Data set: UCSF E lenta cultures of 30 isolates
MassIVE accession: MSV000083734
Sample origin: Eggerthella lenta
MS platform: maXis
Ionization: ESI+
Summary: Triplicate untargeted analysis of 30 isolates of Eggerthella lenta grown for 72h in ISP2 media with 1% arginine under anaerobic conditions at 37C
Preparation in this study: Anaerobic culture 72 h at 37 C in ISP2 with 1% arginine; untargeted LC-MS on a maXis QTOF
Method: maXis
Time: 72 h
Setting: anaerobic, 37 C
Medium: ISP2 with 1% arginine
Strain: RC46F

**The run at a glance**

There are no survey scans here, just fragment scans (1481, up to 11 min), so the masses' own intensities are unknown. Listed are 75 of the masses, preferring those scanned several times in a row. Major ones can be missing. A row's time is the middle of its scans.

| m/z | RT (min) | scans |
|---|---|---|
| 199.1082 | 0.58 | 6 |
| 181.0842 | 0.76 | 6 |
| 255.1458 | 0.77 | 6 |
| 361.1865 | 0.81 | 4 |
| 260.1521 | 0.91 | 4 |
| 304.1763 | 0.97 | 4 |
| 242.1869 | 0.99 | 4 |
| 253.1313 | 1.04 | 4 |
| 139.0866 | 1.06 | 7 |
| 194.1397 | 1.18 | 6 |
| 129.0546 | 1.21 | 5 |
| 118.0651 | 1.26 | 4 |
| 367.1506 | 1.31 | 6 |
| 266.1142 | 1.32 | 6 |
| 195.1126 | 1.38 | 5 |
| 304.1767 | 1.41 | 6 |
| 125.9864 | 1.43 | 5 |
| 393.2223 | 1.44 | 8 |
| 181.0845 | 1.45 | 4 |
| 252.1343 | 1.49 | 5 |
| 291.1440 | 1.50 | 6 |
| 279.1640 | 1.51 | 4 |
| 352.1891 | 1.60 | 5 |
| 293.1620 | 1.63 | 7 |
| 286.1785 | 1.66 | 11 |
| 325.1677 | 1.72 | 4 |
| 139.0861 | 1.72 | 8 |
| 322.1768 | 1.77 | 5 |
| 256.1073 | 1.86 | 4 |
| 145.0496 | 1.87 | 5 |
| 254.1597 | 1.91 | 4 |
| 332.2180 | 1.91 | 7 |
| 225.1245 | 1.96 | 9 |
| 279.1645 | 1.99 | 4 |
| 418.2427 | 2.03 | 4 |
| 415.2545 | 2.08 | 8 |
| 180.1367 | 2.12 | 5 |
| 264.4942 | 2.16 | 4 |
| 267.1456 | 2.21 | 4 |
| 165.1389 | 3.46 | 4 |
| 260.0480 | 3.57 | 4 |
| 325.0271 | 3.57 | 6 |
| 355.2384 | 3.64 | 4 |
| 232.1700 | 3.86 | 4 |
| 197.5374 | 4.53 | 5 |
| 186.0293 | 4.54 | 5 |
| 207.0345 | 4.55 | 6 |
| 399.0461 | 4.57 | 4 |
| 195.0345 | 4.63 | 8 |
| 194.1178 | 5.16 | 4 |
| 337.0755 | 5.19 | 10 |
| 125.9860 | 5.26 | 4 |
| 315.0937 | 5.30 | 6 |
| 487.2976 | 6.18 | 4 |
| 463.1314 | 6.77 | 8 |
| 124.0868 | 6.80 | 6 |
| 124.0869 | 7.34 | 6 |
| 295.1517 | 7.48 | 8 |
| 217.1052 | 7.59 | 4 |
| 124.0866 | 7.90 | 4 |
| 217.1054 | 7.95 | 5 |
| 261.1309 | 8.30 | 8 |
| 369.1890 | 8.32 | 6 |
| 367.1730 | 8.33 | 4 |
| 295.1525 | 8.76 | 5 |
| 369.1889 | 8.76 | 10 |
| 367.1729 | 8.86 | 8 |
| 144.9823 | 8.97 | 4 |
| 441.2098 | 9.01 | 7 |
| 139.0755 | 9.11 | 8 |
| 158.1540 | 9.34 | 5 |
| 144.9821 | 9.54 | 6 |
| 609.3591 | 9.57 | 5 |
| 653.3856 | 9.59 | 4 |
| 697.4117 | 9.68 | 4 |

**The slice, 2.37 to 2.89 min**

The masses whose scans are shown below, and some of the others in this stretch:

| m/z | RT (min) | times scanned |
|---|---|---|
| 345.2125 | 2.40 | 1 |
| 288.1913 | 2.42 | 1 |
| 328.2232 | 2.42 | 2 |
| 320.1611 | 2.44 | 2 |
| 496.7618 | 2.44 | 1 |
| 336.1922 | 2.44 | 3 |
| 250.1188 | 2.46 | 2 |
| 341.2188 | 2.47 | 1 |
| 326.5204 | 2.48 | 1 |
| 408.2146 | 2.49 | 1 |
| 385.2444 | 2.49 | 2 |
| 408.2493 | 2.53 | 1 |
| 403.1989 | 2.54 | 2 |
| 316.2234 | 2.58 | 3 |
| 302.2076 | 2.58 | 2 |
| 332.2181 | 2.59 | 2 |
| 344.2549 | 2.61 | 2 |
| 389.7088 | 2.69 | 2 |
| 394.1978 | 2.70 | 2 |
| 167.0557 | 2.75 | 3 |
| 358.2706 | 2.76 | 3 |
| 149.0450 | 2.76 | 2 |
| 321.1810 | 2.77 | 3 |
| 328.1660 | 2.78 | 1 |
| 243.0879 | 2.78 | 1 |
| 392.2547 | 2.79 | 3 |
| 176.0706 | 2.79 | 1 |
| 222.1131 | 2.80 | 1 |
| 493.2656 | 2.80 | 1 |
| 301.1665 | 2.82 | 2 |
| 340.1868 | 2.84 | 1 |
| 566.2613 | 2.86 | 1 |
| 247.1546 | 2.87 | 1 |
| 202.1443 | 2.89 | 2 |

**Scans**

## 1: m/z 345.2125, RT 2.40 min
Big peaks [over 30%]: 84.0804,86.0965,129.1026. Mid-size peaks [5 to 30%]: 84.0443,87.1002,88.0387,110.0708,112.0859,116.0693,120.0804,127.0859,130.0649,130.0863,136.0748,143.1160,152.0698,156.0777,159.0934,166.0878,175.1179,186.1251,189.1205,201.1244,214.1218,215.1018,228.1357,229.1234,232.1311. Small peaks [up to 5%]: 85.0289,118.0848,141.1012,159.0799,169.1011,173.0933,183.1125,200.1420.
C15H29N4O5+; most likely C15H28N4O5 as [M+H]+. No structure assigned.
Annotated peaks:
  m/z 228.1357 C10H18N3O3+
  m/z 215.1018 C9H15N2O4+
  m/z 201.1244 C9H17N2O3+
  m/z 183.1125 C9H15N2O2+
  m/z 173.0933 C7H13N2O3+
  m/z 169.1011 C13H13+
  m/z 159.0799 C11H11O+
  m/z 156.0777 C6H10N3O2+
  m/z 130.0863 C6H12NO2+
  m/z 130.0649 C9H8N+
  m/z 129.1026 C6H13N2O+
  m/z 127.0859 C6H11N2O+
  m/z 120.0804 C8H10N+
  m/z 110.0708 C5H8N3+
  m/z 88.0387 C3H6NO2+
  m/z 86.0965 C5H12N+
  m/z 85.0289 C4H5O2+
  m/z 84.0804 C5H10N+
  m/z 84.0443 C4H6NO+

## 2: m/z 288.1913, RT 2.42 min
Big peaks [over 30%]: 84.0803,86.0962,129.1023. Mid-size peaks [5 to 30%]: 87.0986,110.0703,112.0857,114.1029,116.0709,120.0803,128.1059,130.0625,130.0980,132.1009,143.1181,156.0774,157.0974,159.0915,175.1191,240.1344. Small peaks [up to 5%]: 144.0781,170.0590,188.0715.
C13H26N3O4+; most likely C13H25N3O4 as [M+H]+. No structure assigned.
Possible structures for C13H25N3O4 [M+H]+ (probability):
  Gly-Val-Ile, CCC(C)C(NC(=O)C(NC(=O)CN)C(C)C)C(=O)O: 0.06
  Gly-Val-Leu, CC(C)CC(NC(=O)C(NC(=O)CN)C(C)C)C(=O)O: 0.04
  something else: 0.90
Annotated peaks:
  m/z 240.1344 C11H18N3O3+
  m/z 159.0915 C10H11N2+
  m/z 157.0974 C7H13N2O2+
  m/z 156.0774 C6H10N3O2+
  m/z 143.1181 C7H15N2O+
  m/z 130.0980 C5H12N3O+
  m/z 129.1023 C6H13N2O+
  m/z 120.0803 C8H10N+
  m/z 116.0709 C5H10NO2+
  m/z 114.1029 C5H12N3+
  m/z 86.0962 C5H12N+
  m/z 84.0803 C5H10N+

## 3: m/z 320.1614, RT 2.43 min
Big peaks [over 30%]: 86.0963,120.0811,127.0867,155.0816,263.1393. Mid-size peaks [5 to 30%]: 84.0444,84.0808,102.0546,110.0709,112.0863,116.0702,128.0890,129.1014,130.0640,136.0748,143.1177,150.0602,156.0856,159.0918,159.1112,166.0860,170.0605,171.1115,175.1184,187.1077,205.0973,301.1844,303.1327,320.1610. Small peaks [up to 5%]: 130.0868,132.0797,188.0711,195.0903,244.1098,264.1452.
Composition C16H22N3O4+; not identified further.
Annotated peaks:
  m/z 320.1610 C16H22N3O4+ (precursor)
  m/z 303.1327 C16H19N2O4+ (NH3 lost)
  m/z 263.1393 C14H19N2O3+ (C2H3NO lost)
  m/z 205.0973 C11H13N2O2+
  m/z 188.0711 C11H10NO2+
  m/z 187.1077 C8H15N2O3+
  m/z 170.0605 C11H8NO+
  m/z 166.0860 C9H12NO2+
  m/z 159.0918 C10H11N2+
  m/z 155.0816 C7H11N2O2+
  m/z 143.1177 C7H15N2O+
  m/z 130.0868 C6H12NO2+
  m/z 127.0867 C6H11N2O+
  m/z 120.0811 C8H10N+
  m/z 116.0702 C5H10NO2+
  m/z 112.0863 C5H10N3+
  m/z 110.0709 C5H8N3+
  m/z 102.0546 C4H8NO2+
  m/z 86.0963 C5H12N+
  m/z 84.0808 C5H10N+
  m/z 84.0444 C4H6NO+

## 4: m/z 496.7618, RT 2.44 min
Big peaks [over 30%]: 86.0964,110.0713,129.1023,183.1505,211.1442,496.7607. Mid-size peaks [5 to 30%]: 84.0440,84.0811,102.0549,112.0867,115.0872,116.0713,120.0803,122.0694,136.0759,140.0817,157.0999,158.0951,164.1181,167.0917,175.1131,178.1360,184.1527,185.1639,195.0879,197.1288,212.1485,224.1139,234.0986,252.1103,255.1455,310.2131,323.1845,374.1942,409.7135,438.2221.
Low-mass fragments fit 164.1181 C9H14N3+, 140.0817 C6H10N3O+, 120.0803 C8H10N+, 116.0713 C5H10NO2+, 115.0872 C5H11N2O+, 112.0867 C5H10N3+, 102.0549 C4H8NO2+, 86.0964 C5H12N+, 84.0811 C5H10N+, 84.0440 C4H6NO+. Possible markers: 120.0803 (phenylalanine immonium), 86.0964 (leucine or isoleucine immonium), 84.0811 (lysine or pipecolate immonium).

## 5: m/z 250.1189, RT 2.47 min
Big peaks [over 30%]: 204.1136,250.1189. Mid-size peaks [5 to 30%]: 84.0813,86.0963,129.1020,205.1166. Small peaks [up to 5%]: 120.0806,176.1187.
Best ion formula, uncertain: C12H16N3O3+.
Annotated peaks:
  m/z 250.1189 C12H16N3O3+ (precursor)
  m/z 204.1136 C11H14N3O+ (CH2O2 lost)
  m/z 176.1187 C10H14N3+ (C2H2O3 lost)
  m/z 129.1020 C6H13N2O+
  m/z 120.0806 C8H10N+
  m/z 86.0963 C5H12N+
  m/z 84.0813 C5H10N+

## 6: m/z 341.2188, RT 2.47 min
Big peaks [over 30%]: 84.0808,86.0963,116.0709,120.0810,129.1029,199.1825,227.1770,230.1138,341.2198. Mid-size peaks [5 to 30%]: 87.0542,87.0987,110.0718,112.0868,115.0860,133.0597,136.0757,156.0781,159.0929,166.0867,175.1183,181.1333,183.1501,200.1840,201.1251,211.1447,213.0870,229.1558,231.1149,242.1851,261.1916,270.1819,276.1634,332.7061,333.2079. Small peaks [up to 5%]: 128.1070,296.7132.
Composition C16H29N4O4+; not identified further. This ion alone may not settle the call.
Annotated peaks:
  m/z 341.2198 C16H29N4O4+ (precursor)
  m/z 270.1819 C13H24N3O3+ (C3H5NO lost)
  m/z 261.1916 C11H25N4O3+ (C5H4O lost)
  m/z 230.1138 C9H16N3O4+
  m/z 229.1558 C11H21N2O3+
  m/z 227.1770 C12H23N2O2+
  m/z 213.0870 C9H13N2O4+
  m/z 211.1447 C11H19N2O2+
  m/z 183.1501 C10H19N2O+
  m/z 181.1333 C10H17N2O+
  m/z 175.1183 C6H15N4O2+
  m/z 166.0867 C9H12NO2+
  m/z 159.0929 C10H11N2+
  m/z 136.0757 C8H10NO+
  m/z 129.1029 C6H13N2O+
  m/z 128.1070 C7H14NO+
  m/z 120.0810 C8H10N+
  m/z 116.0709 C5H10NO2+
  m/z 115.0860 C5H11N2O+
  m/z 112.0868 C5H10N3+
  m/z 110.0718 C5H8N3+
  m/z 86.0963 C5H12N+
  m/z 84.0808 C5H10N+

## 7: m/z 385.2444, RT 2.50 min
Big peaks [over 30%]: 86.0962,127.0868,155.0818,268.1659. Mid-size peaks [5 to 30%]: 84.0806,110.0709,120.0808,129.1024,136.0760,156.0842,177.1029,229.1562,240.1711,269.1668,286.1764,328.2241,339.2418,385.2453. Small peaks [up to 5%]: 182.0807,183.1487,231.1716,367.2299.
C18H33N4O5+; most likely C18H32N4O5 as [M+H]+. No structure assigned. Likely class: Polypeptides.
Annotated peaks:
  m/z 385.2453 C18H33N4O5+ (precursor)
  m/z 339.2418 C17H31N4O3+ (CH2O2 lost)
  m/z 328.2241 C16H30N3O4+ (C2H3NO lost)
  m/z 286.1764 C13H24N3O4+ (C5H9NO lost)
  m/z 268.1659 C13H22N3O3+
  m/z 240.1711 C12H22N3O2+
  m/z 231.1716 C11H23N2O3+
  m/z 229.1562 C11H21N2O3+
  m/z 183.1487 C10H19N2O+
  m/z 182.0807 C9H12NO3+
  m/z 177.1029 C10H13N2O+
  m/z 155.0818 C7H11N2O2+
  m/z 136.0760 C8H10NO+
  m/z 129.1024 C6H13N2O+
  m/z 127.0868 C6H11N2O+
  m/z 120.0808 C8H10N+
  m/z 110.0709 C5H8N3+
  m/z 86.0962 C5H12N+
  m/z 84.0806 C5H10N+

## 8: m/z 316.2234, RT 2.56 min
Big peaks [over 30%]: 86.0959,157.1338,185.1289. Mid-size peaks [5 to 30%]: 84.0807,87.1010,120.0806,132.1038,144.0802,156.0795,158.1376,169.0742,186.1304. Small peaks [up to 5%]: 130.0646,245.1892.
C15H30N3O4+; most likely C15H29N3O4 as [M+H]+. No structure assigned.
Possible structures for C15H29N3O4 [M+H]+ (probability):
  Ala-Ile-Ile, CCC(C)C(NC(=O)C(NC(=O)C(C)N)C(C)CC)C(=O)O: 0.08
  Ala-Ile-Leu, CCC(C)C(NC(=O)C(C)N)C(=O)NC(CC(C)C)C(=O)O: 0.06
  Ala-Leu-Ile, CCC(C)C(NC(=O)C(CC(C)C)NC(=O)C(C)N)C(=O)O: 0.05
  Ala-Leu-Leu, CC(C)CC(NC(=O)C(CC(C)C)NC(=O)C(C)N)C(=O)O: 0.03
  something else: 0.78
Annotated peaks:
  m/z 185.1289 C9H17N2O2+
  m/z 157.1338 C8H17N2O+
  m/z 144.0802 C10H10N+
  m/z 130.0646 C9H8N+
  m/z 120.0806 C8H10N+
  m/z 86.0959 C5H12N+
  m/z 84.0807 C5H10N+

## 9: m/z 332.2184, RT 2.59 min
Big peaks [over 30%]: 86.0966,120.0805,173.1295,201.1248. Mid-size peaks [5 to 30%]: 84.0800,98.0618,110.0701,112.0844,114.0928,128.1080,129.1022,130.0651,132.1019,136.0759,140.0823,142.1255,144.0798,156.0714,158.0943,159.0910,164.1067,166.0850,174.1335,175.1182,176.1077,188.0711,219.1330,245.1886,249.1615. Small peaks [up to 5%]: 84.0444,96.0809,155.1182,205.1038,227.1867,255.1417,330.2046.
C15H30N3O5+; most likely C15H29N3O5 as [M+H]+. No structure assigned.
Annotated peaks:
  m/z 249.1615 C14H21N2O2+
  m/z 219.1330 C9H19N2O4+
  m/z 201.1248 C9H17N2O3+
  m/z 176.1077 C11H14NO+
  m/z 173.1295 C8H17N2O2+
  m/z 164.1067 C10H14NO+
  m/z 159.0910 C10H11N2+
  m/z 155.1182 C8H15N2O+
  m/z 140.0823 C6H10N3O+
  m/z 136.0759 C8H10NO+
  m/z 132.1019 C6H14NO2+
  m/z 130.0651 C9H8N+
  m/z 129.1022 C6H13N2O+
  m/z 128.1080 C7H14NO+
  m/z 120.0805 C8H10N+
  m/z 96.0809 C6H10N+
  m/z 86.0966 C5H12N+
  m/z 84.0800 C5H10N+
  m/z 84.0444 C4H6NO+

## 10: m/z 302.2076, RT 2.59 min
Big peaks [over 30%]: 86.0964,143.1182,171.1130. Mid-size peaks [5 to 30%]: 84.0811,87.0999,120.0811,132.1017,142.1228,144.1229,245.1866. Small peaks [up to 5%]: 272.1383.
C14H28N3O4+; most likely C14H27N3O4 as [M+H]+. No structure assigned.
Possible structures for C14H27N3O4 [M+H]+ (probability):
  Gly-Ile-Ile, CCC(C)C(NC(=O)C(NC(=O)CN)C(C)CC)C(=O)O: 0.07
  Gly-Leu-Ile, CCC(C)C(NC(=O)C(CC(C)C)NC(=O)CN)C(=O)O: 0.04
  Gly-Ile-Leu, CCC(C)C(NC(=O)CN)C(=O)NC(CC(C)C)C(=O)O: 0.03
  something else: 0.86
Annotated peaks:
  m/z 245.1866 C12H25N2O3+ (C2H3NO lost)
  m/z 171.1130 C8H15N2O2+
  m/z 143.1182 C7H15N2O+
  m/z 142.1228 C8H16NO+
  m/z 132.1017 C6H14NO2+
  m/z 120.0811 C8H10N+
  m/z 86.0964 C5H12N+
  m/z 84.0811 C5H10N+

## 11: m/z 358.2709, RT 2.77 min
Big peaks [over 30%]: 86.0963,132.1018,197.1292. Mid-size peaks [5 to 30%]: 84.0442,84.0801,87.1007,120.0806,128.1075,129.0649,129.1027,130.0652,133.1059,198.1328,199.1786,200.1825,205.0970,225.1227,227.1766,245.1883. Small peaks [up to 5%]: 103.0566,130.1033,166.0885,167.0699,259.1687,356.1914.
C18H36N3O4+; most likely C18H35N3O4 as [M+H]+. No structure assigned.
Possible structures for C18H35N3O4 [M+H]+ (probability):
  Leu-leu-leu, CC(C)CC(N)C(=O)NC(CC(C)C)C(=O)NC(CC(C)C)C(=O)O: 0.06
  Ile-Ile-Ile, CCC(C)C(N)C(=O)NC(C(=O)NC(C(=O)O)C(C)CC)C(C)CC: 0.05
  something else: 0.89
Annotated peaks:
  m/z 245.1883 C15H23N3+•
  m/z 227.1766 C12H23N2O2+
  m/z 197.1292 C10H17N2O2+
  m/z 167.0699 C9H11O3+
  m/z 132.1018 C6H14NO2+
  m/z 130.0652 C9H8N+
  m/z 129.1027 C6H13N2O+
  m/z 128.1075 C7H14NO+
  m/z 120.0806 C8H10N+
  m/z 86.0963 C5H12N+
  m/z 84.0801 C5H10N+
  m/z 84.0442 C4H6NO+

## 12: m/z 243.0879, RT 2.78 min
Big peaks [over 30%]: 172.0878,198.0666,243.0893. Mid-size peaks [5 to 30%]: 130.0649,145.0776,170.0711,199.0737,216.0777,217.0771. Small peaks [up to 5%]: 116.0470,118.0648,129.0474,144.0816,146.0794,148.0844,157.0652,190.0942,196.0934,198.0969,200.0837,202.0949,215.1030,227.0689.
Formula C12H10N4O2, ion [M+H]+. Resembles lumichrome (Cc1cc2nc3[nH]c(=O)[nH]c(=O)c3nc2cc1C) but not peak for peak; possibly an isomer. Class: Pteridines and derivatives.
Annotated peaks:
  m/z 243.0893 C12H11N4O2+ (precursor)
  m/z 216.0777 C11H10N3O2+ (HCN lost)
  m/z 199.0737 C11H9N3O+•
  m/z 198.0666 C11H8N3O+ (CH3NO lost)
  m/z 172.0878 C10H10N3+ (C2HNO2 lost)
  m/z 170.0711 C10H8N3+ (C2H3NO2 lost)
  m/z 130.0649 C9H8N+
  m/z 118.0648 C8H8N+

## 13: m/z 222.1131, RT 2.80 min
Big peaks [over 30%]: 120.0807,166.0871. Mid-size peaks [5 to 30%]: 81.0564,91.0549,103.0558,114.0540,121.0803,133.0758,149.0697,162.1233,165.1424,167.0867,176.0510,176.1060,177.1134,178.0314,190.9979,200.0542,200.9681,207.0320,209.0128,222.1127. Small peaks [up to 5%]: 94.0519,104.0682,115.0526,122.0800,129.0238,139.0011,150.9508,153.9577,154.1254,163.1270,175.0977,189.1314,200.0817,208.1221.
C12H16NO3+; most likely C12H15NO3 as [M+H]+. No structure assigned. Likely class: Carboxylic acids and derivatives.
Possible structures for C12H15NO3 [M+H]+ (probability):
  3-phenyl-2-(propanoylamino)propanoic acid, CCC(=O)NC(Cc1ccccc1)C(=O)O: 0.41
  something else: 0.59
Annotated peaks:
  m/z 222.1127 C12H16NO3+ (precursor)
  m/z 166.0871 C9H12NO2+ (C3H4O lost)
  m/z 120.0807 C8H10N+
  m/z 91.0549 C7H7+

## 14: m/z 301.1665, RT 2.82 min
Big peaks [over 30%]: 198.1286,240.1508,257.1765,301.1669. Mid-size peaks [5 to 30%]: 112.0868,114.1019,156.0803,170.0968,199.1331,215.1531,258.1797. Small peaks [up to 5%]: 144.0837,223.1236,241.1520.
Best ion formula, uncertain: C16H21N4O2+.
Annotated peaks:
  m/z 301.1669 C16H21N4O2+ (precursor)
  m/z 257.1765 C15H21N4+ (CO2 lost)
  m/z 240.1508 C15H18N3+ (CH3NO2 lost)
  m/z 223.1236 C15H15N2+ (CH6N2O2 lost)
  m/z 198.1286 C14H16N+
  m/z 170.0968 C12H12N+
  m/z 156.0803 C11H10N+
  m/z 114.1019 C5H12N3+
  m/z 112.0868 C5H10N3+

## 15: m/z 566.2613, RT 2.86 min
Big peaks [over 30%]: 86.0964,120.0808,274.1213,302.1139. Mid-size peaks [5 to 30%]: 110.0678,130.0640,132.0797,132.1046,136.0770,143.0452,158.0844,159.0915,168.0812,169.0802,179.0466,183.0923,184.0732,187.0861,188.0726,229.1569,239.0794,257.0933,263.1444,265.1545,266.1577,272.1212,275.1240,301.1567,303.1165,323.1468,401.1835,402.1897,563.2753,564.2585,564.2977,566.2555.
Best ion formula, uncertain: C29H36N5O7+.
Annotated peaks:
  m/z 566.2555 C29H36N5O7+ (precursor)
  m/z 401.1835 C20H25N4O5+
  m/z 302.1139 C15H16N3O4+
  m/z 301.1567 C17H21N2O3+
  m/z 272.1212 C6H18N5O7+
  m/z 265.1545 C14H21N2O3+
  m/z 263.1444 C19H19O+
  m/z 257.0933 C14H13N2O3+
  m/z 229.1569 C14H19N3+•
  m/z 187.0861 C11H11N2O+
  m/z 183.0923 C12H11N2+
  m/z 179.0466 C8H7N2O3+
  m/z 168.0812 C12H10N+
  m/z 159.0915 C10H11N2+
  m/z 158.0844 C10H10N2+•
  m/z 143.0452 C5H7N2O3+
  m/z 120.0808 C8H10N+
  m/z 86.0964 C5H12N+

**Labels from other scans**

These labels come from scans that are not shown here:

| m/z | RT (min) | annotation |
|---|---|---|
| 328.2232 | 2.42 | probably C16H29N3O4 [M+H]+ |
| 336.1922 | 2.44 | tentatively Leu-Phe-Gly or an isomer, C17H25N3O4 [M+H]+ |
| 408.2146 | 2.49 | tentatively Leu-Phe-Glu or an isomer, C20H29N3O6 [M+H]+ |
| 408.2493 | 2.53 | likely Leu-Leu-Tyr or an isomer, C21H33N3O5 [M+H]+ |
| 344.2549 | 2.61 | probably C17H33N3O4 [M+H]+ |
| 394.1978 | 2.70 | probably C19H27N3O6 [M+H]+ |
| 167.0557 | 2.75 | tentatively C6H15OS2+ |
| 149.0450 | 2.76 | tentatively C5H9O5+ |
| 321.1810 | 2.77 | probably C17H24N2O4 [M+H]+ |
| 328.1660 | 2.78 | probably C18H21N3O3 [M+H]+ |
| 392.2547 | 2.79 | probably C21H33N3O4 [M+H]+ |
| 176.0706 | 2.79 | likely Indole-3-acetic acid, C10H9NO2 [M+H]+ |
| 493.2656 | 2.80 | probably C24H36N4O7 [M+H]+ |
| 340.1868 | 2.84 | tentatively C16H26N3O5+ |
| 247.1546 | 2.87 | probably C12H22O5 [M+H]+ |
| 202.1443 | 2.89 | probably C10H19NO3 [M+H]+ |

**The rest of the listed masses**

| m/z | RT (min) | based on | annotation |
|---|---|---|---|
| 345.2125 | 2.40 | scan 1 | probably C15H28N4O5 [M+H]+ |
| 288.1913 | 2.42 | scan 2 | probably C13H25N3O4 [M+H]+ |
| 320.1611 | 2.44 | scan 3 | C16H22N3O4+ |
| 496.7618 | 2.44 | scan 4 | no label |
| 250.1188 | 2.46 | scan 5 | tentatively C12H16N3O3+ |
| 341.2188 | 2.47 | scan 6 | probably C16H29N4O4+ |
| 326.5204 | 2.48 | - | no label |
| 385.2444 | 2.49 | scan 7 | probably C18H32N4O5 [M+H]+ |
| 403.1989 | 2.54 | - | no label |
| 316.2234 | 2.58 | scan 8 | probably C15H29N3O4 [M+H]+ |
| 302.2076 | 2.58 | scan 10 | probably C14H27N3O4 [M+H]+ |
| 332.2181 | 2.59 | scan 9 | probably C15H29N3O5 [M+H]+ |
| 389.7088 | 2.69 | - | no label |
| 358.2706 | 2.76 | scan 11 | probably C18H35N3O4 [M+H]+ |
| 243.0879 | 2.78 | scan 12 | tentatively lumichrome or an isomer, C12H10N4O2 [M+H]+ |
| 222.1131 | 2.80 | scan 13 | probably C12H15NO3 [M+H]+ |
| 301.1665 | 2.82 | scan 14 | tentatively C16H21N4O2+ |
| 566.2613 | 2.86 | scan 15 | tentatively C29H36N5O7+ |